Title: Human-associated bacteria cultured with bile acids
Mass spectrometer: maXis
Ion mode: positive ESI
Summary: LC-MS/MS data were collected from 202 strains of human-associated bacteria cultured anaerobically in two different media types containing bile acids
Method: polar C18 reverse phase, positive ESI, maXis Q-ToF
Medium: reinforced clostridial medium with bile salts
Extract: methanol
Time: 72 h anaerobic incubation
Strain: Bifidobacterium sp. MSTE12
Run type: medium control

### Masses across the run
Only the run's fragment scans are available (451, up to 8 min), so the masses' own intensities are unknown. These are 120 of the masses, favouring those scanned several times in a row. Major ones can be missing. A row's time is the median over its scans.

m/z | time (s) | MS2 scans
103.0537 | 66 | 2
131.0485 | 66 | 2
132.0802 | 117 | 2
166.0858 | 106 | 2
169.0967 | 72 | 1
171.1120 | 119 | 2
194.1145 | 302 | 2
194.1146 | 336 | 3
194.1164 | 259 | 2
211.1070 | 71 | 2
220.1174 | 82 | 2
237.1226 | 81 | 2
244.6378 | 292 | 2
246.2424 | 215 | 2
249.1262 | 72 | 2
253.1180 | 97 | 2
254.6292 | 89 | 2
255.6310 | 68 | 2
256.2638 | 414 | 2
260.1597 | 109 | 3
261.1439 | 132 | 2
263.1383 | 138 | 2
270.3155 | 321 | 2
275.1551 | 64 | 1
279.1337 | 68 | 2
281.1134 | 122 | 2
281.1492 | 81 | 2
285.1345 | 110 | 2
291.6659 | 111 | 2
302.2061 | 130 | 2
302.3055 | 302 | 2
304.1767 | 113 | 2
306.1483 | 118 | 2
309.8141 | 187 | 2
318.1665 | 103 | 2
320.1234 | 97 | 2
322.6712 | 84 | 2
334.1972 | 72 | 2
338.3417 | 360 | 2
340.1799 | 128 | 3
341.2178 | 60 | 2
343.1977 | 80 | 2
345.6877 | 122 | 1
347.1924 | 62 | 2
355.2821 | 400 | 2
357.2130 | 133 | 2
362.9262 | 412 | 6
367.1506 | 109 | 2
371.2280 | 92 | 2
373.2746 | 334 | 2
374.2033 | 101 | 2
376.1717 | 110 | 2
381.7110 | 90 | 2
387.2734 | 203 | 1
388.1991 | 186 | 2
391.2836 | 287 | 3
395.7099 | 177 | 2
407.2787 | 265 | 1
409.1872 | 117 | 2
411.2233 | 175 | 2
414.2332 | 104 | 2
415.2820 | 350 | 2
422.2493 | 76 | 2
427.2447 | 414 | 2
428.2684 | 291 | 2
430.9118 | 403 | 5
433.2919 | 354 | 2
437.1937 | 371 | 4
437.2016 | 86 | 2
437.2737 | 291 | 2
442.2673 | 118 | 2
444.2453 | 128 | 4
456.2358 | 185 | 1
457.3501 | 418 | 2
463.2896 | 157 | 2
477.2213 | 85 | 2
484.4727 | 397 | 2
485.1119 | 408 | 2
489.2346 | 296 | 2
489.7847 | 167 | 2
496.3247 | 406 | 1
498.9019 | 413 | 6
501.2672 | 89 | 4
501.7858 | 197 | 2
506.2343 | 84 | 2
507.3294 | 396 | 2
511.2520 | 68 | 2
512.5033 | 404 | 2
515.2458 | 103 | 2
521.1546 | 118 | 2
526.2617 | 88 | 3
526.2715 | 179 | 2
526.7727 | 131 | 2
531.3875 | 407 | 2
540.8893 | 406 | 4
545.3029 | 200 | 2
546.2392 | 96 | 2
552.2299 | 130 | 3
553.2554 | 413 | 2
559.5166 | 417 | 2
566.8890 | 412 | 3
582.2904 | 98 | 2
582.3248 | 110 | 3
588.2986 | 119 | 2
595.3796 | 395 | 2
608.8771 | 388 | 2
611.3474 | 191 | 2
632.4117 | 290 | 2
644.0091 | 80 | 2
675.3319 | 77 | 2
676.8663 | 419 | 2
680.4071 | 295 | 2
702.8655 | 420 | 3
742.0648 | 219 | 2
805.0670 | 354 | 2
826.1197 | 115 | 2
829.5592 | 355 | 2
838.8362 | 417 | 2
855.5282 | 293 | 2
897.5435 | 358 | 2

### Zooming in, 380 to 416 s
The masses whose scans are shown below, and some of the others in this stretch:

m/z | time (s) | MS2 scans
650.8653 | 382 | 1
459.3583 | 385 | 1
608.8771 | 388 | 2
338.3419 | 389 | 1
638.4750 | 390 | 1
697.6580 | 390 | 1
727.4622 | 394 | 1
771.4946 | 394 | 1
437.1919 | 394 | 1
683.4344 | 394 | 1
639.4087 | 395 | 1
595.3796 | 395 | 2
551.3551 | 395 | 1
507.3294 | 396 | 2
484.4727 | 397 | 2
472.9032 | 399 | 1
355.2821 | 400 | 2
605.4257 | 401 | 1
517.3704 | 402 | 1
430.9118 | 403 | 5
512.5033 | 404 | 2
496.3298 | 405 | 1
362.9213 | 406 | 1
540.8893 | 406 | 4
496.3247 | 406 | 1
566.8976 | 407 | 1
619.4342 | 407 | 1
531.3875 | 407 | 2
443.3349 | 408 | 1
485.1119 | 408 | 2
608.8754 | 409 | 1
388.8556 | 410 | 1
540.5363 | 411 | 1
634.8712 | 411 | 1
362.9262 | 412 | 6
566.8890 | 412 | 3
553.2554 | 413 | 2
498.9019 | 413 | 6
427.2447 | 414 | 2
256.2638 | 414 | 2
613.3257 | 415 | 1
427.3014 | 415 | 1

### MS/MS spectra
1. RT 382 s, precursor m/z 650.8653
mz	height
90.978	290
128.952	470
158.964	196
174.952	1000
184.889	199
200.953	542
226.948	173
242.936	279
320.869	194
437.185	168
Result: Likely inorganic or metal-containing ion. Estimated probability 0.65.

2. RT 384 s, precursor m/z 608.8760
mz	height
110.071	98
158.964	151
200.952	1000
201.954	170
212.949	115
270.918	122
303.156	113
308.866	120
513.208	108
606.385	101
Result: Likely inorganic or metal-containing ion. Estimated probability 0.65.

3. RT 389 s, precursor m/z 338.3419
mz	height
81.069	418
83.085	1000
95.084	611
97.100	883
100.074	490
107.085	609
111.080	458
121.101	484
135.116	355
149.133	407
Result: Tentatively the lipid FA 22:1 amide (C22H43NO, [M+H]+). Estimated probability 0.51.
Peak formulas, by exact mass: 81.069 = C6H9+; 83.085 = C6H11+; 97.100 = C7H13+; 107.085 = C8H11+; 111.080 = C7H11O+; 121.101 = C9H13+; 149.133 = C11H17+

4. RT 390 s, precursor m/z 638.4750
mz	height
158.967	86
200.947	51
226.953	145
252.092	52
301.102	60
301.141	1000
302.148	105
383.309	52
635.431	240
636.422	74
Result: Tentative composition C33H69NO8P+. A better scan would help confirm this. Estimated probability 0.78.
Peak formulas, by exact mass: 301.141 = C11H26O7P+

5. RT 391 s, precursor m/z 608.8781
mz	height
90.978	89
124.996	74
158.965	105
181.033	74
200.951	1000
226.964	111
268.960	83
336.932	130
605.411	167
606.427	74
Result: Likely inorganic or metal-containing ion. A better scan would help confirm this. Estimated probability 0.78.

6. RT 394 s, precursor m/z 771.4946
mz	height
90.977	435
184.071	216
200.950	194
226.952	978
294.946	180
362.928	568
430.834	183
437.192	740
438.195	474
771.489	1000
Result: Tentative composition C40H72N2O10P+. A better scan would help confirm this. Much of the strong signal is not assigned to this ion.

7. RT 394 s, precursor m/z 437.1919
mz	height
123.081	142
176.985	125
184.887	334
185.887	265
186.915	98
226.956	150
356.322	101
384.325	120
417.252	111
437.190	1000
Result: Small ions: 123.081 C8H11O+. Formula: undetermined. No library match.

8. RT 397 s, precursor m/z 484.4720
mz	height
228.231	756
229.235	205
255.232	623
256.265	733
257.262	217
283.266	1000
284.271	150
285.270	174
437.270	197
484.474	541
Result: Composition C30H62NO3+; not identified further. A better scan would help confirm this.

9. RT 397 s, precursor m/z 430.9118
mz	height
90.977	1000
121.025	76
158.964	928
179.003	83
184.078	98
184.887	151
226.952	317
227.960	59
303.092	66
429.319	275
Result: Likely salt cluster ion. Estimated probability 0.84.

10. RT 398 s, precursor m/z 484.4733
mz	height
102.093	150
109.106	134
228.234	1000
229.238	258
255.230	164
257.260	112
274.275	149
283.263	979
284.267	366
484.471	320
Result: Composition C30H62NO3+; not identified further. A better scan would help confirm this.

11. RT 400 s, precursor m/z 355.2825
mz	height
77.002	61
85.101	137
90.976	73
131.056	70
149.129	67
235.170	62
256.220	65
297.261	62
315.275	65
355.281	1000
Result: Small ions: 85.101 C6H13+. Formula: undetermined. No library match.

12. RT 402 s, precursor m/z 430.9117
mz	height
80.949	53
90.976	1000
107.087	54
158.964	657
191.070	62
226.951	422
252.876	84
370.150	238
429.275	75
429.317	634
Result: Likely salt cluster ion. Estimated probability 0.84.

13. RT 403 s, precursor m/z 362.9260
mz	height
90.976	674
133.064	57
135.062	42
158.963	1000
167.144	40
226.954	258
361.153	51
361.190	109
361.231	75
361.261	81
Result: Likely salt cluster ion. Estimated probability 0.80.

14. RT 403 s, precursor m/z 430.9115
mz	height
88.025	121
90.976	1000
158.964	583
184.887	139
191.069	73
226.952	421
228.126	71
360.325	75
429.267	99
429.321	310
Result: Likely salt cluster ion. Estimated probability 0.84.

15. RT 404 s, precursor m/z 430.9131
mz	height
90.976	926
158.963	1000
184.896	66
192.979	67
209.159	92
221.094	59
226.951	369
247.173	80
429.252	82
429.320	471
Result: Likely salt cluster ion. Estimated probability 0.80.

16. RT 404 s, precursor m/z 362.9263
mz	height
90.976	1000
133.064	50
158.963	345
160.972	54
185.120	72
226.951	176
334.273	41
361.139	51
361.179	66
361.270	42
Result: Likely salt cluster ion. Estimated probability 0.80.

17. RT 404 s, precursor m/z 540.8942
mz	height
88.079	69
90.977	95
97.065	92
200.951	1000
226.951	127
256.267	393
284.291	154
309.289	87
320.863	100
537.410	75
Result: Likely inorganic or metal-containing ion. A better scan would help confirm this. Estimated probability 0.73.

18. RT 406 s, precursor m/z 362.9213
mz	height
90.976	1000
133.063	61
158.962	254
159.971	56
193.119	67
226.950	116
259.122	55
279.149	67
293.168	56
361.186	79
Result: Likely inorganic or metal-containing ion. Estimated probability 0.80.

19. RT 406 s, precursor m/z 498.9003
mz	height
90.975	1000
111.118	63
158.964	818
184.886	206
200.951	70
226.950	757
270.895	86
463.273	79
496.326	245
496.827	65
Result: Likely salt cluster ion. Estimated probability 0.80.

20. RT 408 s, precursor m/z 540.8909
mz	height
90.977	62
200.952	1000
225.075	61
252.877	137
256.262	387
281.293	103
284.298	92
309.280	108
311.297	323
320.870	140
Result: Likely inorganic or metal-containing ion. A better scan would help confirm this. Estimated probability 0.61.

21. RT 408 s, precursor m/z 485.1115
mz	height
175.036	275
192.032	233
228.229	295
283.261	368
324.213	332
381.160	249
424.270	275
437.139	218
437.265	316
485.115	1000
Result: Tentative composition C23H21F3N2NaO3S+. This ion alone may not settle the call.

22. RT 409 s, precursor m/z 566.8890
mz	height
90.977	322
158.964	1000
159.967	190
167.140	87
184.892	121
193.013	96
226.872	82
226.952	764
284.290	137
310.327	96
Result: Likely salt cluster ion. A better scan would help confirm this. Estimated probability 0.78.

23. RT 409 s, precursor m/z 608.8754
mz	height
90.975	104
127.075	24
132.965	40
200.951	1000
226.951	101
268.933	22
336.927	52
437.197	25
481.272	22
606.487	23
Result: Likely inorganic or metal-containing ion. Estimated probability 0.80.

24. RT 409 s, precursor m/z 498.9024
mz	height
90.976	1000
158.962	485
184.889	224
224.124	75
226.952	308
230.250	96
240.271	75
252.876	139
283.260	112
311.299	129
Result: Likely salt cluster ion. A better scan would help confirm this. Estimated probability 0.61.

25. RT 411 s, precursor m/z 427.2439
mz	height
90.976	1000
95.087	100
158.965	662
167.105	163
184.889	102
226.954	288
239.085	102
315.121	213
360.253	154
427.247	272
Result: Tentative composition C24H36NaO5+. A better scan would help confirm this. Much of the strong signal is not assigned to this ion.

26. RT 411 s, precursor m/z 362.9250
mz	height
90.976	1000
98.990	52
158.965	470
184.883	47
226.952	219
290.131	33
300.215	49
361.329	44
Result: Likely salt cluster ion. Estimated probability 0.80.

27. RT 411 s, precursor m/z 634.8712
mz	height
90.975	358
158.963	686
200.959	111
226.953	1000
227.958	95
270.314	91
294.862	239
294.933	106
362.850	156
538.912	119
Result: Likely salt cluster ion. Estimated probability 0.65.

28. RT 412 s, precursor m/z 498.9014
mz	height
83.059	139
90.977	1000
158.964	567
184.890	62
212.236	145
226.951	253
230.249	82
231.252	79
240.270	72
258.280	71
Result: Likely salt cluster ion. Estimated probability 0.80.

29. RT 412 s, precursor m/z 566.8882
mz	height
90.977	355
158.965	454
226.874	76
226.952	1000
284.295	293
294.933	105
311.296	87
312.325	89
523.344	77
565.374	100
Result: Likely salt cluster ion. A better scan would help confirm this. Estimated probability 0.78.

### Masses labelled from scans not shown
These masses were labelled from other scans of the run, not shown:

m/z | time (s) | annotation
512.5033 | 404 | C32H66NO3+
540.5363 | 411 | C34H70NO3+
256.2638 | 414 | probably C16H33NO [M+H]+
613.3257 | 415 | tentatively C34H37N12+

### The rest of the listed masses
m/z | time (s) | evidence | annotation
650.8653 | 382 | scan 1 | probably an inorganic or metal-containing ion
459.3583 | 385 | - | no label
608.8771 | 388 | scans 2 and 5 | probably an inorganic or metal-containing ion
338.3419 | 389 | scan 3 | tentatively FA 22:1 amide, C22H43NO [M+H]+, usually a lab contaminant
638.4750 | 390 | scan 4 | tentatively C33H69NO8P+
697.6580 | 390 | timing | probably [2M+Na]+ of the molecule that gives 338.3419 (tentatively FA 22:1 amide), usually a lab contaminant
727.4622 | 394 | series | likely a PEG-type polymer or detergent, one of a series with steps of C2H4O
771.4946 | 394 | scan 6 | tentatively C40H72N2O10P+ (the spectrum may be mixed)
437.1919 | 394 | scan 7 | no label
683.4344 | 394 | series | likely a PEG-type polymer or detergent, one of a series with steps of C2H4O
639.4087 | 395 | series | likely a PEG-type polymer or detergent, one of a series with steps of C2H4O
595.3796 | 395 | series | likely a PEG-type polymer or detergent, one of a series with steps of C2H4O
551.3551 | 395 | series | likely a PEG-type polymer or detergent, one of a series with steps of C2H4O
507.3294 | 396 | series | likely a PEG-type polymer or detergent, one of a series with steps of C2H4O
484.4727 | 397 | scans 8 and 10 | probably C30H62NO3+
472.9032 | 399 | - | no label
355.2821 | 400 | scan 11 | no label
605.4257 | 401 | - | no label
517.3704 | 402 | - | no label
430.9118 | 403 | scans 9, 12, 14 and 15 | probably a salt cluster ion
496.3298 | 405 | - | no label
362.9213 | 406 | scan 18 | probably an inorganic or metal-containing ion
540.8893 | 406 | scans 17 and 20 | probably an inorganic or metal-containing ion
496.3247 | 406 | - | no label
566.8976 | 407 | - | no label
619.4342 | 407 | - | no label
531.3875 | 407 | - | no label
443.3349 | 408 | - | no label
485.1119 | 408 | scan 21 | tentatively C23H21F3N2NaO3S+
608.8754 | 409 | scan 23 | probably an inorganic or metal-containing ion
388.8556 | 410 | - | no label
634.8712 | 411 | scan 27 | probably a salt cluster ion
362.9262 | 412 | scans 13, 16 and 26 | probably a salt cluster ion
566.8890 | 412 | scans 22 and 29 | probably a salt cluster ion
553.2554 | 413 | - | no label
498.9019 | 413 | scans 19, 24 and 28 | probably a salt cluster ion
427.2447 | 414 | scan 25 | tentatively C24H36NaO5+ (the spectrum may be mixed)
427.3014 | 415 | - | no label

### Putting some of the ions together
- At 389 s, 2 masses probably come from one molecule, tentatively FA 22:1 amide (C22H43NO), usually a lab contaminant: 338.3419 [M+H]+ and 697.6580 [2M+Na]+.